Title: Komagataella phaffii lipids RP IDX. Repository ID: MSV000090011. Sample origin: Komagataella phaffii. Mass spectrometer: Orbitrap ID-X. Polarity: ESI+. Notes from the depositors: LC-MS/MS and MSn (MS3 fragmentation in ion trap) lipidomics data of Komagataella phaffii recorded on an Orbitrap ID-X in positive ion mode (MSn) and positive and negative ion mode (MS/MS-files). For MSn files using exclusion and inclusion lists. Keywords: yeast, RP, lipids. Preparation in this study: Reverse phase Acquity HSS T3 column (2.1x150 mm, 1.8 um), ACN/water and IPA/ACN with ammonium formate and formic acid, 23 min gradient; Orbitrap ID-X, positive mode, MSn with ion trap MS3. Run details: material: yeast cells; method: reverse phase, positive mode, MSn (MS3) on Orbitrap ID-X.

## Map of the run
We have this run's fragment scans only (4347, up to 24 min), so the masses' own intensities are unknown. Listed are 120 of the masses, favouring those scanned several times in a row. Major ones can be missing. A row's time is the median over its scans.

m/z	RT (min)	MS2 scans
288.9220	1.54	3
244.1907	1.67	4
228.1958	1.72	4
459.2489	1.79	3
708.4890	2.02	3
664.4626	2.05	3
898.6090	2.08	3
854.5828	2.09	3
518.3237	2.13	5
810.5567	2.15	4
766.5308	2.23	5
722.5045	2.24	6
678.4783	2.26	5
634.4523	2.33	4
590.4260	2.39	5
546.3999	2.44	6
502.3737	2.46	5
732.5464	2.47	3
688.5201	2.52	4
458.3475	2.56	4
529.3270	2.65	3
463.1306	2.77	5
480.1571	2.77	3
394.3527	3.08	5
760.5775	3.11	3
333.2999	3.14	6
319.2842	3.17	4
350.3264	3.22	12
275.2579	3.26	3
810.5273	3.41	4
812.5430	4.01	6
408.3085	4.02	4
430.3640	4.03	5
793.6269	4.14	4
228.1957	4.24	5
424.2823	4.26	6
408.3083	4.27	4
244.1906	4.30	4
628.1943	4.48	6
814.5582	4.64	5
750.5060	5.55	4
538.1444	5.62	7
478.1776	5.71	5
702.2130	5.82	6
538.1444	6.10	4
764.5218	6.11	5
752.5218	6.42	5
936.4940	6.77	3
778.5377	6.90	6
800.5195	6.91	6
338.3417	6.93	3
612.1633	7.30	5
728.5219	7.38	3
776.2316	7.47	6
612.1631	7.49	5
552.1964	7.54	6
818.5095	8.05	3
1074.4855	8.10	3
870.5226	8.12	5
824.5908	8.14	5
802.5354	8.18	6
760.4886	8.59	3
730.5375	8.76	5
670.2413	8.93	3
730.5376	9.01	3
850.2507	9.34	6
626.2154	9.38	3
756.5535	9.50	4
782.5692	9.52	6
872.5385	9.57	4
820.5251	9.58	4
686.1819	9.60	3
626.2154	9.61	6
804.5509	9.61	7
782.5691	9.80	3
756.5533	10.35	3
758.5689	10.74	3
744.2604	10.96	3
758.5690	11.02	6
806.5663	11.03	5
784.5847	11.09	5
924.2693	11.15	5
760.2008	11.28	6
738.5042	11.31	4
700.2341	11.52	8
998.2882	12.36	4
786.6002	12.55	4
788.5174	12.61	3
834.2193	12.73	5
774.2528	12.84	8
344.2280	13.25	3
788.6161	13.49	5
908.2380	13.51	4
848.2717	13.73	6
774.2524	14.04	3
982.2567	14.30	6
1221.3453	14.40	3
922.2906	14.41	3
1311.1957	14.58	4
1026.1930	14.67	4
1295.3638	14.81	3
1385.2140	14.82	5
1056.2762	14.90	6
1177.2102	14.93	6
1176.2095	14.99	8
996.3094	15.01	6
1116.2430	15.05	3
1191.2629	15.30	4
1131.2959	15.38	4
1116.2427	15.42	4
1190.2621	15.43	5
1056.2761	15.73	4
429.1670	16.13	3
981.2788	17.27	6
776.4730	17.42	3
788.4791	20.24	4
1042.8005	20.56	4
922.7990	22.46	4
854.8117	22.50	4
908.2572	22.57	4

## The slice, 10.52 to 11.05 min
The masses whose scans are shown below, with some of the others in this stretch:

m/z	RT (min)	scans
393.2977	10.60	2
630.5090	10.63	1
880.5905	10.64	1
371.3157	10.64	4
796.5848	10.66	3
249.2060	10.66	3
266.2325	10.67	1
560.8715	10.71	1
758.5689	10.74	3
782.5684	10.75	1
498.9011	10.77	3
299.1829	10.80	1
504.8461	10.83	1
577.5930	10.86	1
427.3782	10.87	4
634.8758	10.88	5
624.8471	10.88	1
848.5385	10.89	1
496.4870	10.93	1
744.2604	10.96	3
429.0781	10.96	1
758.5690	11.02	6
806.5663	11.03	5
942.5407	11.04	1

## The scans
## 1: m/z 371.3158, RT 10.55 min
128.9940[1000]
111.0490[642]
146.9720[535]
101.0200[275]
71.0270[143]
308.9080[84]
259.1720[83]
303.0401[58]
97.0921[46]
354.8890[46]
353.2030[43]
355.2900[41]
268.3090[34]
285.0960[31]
Ion formula C22H43O4+; adduct and structure open. This scan alone may not settle the call. Some main peaks are unassigned, so the spectrum may be mixed.

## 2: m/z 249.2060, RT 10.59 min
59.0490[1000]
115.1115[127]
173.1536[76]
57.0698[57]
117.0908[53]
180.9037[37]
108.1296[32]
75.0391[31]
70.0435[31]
Likely formula C13H28O4 ([M+H]+, ion C13H29O4+). Estimated probability 0.98.
Ranked candidates for C13H28O4 [M+H]+: Tri(propylene glycol) butyl ether, CCCCOCC(C)OCC(C)OCC(C)O: 11%; 2-[2-(2-butoxypropoxy)propoxy]propan-1-ol, CCCCOC(C)COC(C)COC(C)CO: 4%; 3-[3-(3-butoxypropoxy)propoxy]propan-1-ol, CCCCOCCCOCCCOCCCO: 3%; other: 82%
Peak assignments: m/z 57.0698 C4H9+; m/z 59.0490 C3H7O+; m/z 115.1115 C7H15O+; m/z 117.0908 C6H13O2+; m/z 173.1536 C10H21O2+ (loss of C3H8O2)

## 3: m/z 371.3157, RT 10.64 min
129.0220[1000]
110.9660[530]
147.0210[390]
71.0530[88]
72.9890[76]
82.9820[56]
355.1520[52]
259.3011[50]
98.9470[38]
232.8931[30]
Ion formula C22H43O4+; adduct and structure open. This scan alone may not settle the call. Some main peaks are unassigned, so the spectrum may be mixed.

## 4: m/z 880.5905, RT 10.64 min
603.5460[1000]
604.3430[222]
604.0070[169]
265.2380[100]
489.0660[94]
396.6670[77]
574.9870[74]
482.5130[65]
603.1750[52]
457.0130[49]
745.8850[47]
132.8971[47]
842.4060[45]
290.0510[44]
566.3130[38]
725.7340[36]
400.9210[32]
Tentative composition C45H87NO13P+. This scan alone may not settle the call. Estimated probability 0.72.
Peak assignments: m/z 290.0510 C10H12NO9+; m/z 603.5460 C36H76O4P+; m/z 604.3430 C26H55NO12P+

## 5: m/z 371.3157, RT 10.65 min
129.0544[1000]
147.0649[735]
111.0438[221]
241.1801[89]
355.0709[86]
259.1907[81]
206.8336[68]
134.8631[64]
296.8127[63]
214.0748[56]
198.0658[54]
Likely formula C22H42O4 ([M+H]+, ion C22H43O4+). Estimated probability 0.95.
Peak assignments: m/z 111.0438 C6H7O2+; m/z 129.0544 C6H9O3+; m/z 147.0649 C6H11O4+; m/z 241.1801 C14H25O3+; m/z 259.1907 C14H27O4+

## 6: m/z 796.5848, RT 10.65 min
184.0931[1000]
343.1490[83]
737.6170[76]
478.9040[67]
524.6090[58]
Tentative composition C45H83NO8P+.

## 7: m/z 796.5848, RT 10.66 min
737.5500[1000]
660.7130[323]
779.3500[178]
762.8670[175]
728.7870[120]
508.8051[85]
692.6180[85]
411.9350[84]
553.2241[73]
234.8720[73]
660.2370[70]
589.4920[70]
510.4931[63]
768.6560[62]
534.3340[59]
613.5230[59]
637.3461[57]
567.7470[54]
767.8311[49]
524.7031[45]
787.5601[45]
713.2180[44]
Tentative composition C45H83NO8P+.

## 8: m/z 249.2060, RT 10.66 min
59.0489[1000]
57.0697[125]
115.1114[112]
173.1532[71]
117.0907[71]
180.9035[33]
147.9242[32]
Likely formula C13H28O4 ([M+H]+, ion C13H29O4+). Estimated probability 0.98. Likely class: Organooxygen compounds.
Ranked candidates for C13H28O4 [M+H]+: Tri(propylene glycol) butyl ether, CCCCOCC(C)OCC(C)OCC(C)O: 11%; 2-[2-(2-butoxypropoxy)propoxy]propan-1-ol, CCCCOC(C)COC(C)COC(C)CO: 4%; 3-[3-(3-butoxypropoxy)propoxy]propan-1-ol, CCCCOCCCOCCCOCCCO: 3%; other: 82%
Peak assignments: m/z 57.0697 C4H9+; m/z 59.0489 C3H7O+; m/z 115.1114 C7H15O+; m/z 117.0907 C6H13O2+; m/z 173.1532 C10H21O2+ (loss of C3H8O2)

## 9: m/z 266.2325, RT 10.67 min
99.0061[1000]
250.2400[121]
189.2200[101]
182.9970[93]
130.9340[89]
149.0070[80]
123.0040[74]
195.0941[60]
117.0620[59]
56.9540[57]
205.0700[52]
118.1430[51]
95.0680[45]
Ion formula C13H32NO4+; adduct and structure open. Another ion of the same compound would help confirm this. Some main peaks are unassigned, so the spectrum may be mixed.

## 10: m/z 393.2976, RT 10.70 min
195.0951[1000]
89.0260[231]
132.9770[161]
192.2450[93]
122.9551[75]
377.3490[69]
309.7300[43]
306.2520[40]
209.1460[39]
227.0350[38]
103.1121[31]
Ion formula C22H42NaO4+; adduct and structure open. Another ion of the same compound would help confirm this. Some main peaks are unassigned, so the spectrum may be mixed.

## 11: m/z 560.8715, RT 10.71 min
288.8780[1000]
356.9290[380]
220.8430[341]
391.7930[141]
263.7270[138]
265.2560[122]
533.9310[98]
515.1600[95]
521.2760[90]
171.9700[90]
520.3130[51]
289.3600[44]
Reads as inorganic or metal-containing ion. Estimated probability 0.65.

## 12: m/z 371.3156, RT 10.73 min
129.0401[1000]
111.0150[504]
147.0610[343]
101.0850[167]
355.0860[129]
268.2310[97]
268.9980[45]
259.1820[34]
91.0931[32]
Ion formula C22H43O4+; adduct and structure open. This scan alone may not settle the call. Some main peaks are unassigned, so the spectrum may be mixed.

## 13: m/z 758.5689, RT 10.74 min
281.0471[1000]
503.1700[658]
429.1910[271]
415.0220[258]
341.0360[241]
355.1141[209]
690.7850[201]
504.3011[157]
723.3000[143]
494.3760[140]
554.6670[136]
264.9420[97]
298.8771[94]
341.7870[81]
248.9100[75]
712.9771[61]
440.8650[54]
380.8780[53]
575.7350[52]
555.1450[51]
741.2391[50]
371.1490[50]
Tentative composition C42H81NO8P+.

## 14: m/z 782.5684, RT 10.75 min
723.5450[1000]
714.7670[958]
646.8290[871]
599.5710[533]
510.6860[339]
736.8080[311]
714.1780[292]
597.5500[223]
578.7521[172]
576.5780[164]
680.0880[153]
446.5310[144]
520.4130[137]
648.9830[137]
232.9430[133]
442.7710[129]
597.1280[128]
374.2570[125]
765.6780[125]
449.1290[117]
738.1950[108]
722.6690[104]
Tentative composition C44H81NO8P+. Some main peaks are unassigned, so the spectrum may be mixed.

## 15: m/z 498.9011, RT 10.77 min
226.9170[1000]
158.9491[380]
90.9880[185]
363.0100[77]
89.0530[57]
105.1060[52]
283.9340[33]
Reads as salt cluster ion. This scan alone may not settle the call. Estimated probability 0.78.

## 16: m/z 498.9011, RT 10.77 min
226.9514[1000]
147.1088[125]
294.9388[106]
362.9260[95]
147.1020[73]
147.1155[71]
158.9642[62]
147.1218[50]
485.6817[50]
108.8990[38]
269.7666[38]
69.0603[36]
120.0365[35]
Reads as salt cluster ion. Estimated probability 0.80.

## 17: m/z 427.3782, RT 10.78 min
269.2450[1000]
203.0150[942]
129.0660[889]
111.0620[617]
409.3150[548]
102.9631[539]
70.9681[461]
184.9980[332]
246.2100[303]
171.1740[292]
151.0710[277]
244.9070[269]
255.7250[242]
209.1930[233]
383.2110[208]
Tentative composition C26H51O4+. This scan alone may not settle the call.

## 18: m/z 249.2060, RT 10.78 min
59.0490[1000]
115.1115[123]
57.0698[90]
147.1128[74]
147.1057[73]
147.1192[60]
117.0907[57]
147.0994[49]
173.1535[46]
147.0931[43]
Likely formula C13H28O4 ([M+H]+, ion C13H29O4+). Estimated probability 0.97.
Ranked candidates for C13H28O4 [M+H]+: Tri(propylene glycol) butyl ether, CCCCOCC(C)OCC(C)OCC(C)O: 11%; 2-[2-(2-butoxypropoxy)propoxy]propan-1-ol, CCCCOC(C)COC(C)COC(C)CO: 4%; 3-[3-(3-butoxypropoxy)propoxy]propan-1-ol, CCCCOCCCOCCCOCCCO: 3%; other: 82%
Peak assignments: m/z 57.0698 C4H9+; m/z 59.0490 C3H7O+; m/z 115.1115 C7H15O+; m/z 117.0907 C6H13O2+; m/z 173.1535 C10H21O2+ (loss of C3H8O2)

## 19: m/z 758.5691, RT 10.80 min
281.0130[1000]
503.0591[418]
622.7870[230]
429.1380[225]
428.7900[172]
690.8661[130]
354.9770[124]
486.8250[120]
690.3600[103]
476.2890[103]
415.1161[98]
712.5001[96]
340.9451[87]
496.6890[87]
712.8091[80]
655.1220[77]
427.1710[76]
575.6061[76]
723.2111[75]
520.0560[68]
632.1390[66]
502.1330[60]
Tentative composition C42H81NO8P+. Some main peaks are unassigned, so the spectrum may be mixed.

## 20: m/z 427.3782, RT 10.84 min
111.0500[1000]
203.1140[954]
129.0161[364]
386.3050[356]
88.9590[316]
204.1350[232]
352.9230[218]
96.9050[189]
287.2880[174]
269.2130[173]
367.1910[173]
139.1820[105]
Tentative composition C26H51O4+. This scan alone may not settle the call.

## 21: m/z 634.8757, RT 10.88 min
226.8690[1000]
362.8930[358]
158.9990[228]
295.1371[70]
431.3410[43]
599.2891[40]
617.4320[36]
Reads as salt cluster ion. This scan alone may not settle the call. Estimated probability 0.78.

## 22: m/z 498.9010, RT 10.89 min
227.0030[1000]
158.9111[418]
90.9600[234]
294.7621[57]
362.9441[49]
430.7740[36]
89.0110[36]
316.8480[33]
Reads as salt cluster ion. This scan alone may not settle the call. Estimated probability 0.70.

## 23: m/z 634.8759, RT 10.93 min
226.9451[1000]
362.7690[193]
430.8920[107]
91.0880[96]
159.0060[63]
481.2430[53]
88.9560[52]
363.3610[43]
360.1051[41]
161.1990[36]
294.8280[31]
Reads as salt cluster ion. Estimated probability 0.65.

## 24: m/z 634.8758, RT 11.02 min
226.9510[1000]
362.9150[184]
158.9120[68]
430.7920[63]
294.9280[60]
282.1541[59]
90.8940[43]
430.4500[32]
Reads as salt cluster ion. Estimated probability 0.80.

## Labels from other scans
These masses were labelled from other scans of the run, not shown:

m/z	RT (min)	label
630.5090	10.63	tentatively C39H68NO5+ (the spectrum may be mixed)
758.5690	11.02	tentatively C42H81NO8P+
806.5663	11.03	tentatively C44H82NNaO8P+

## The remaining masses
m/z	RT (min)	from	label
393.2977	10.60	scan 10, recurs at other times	probably C22H42NaO4+ (the spectrum may be mixed) (perhaps background, or a peak's tail)
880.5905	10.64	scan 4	tentatively C45H87NO13P+
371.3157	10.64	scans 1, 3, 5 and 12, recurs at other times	probably C22H42O4 [M+H]+ (perhaps background, or a peak's tail)
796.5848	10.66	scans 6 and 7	tentatively C45H83NO8P+
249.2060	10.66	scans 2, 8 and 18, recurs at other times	probably C13H28O4 [M+H]+ (perhaps background, or a peak's tail)
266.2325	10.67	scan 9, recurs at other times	probably C13H32NO4+ (the spectrum may be mixed) (perhaps background, or a peak's tail)
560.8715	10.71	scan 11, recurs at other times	probably an inorganic or metal-containing ion (perhaps background, or a peak's tail)
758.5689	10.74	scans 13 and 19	tentatively C42H81NO8P+
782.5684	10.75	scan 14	tentatively C44H81NO8P+ (the spectrum may be mixed)
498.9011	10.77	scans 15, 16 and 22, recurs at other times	probably a salt cluster ion (perhaps background, or a peak's tail)
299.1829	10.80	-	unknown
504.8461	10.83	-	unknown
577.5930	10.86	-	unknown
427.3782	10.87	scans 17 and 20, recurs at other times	tentatively C26H51O4+ (perhaps background, or a peak's tail)
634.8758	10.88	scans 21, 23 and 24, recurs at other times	probably a salt cluster ion (perhaps background, or a peak's tail)
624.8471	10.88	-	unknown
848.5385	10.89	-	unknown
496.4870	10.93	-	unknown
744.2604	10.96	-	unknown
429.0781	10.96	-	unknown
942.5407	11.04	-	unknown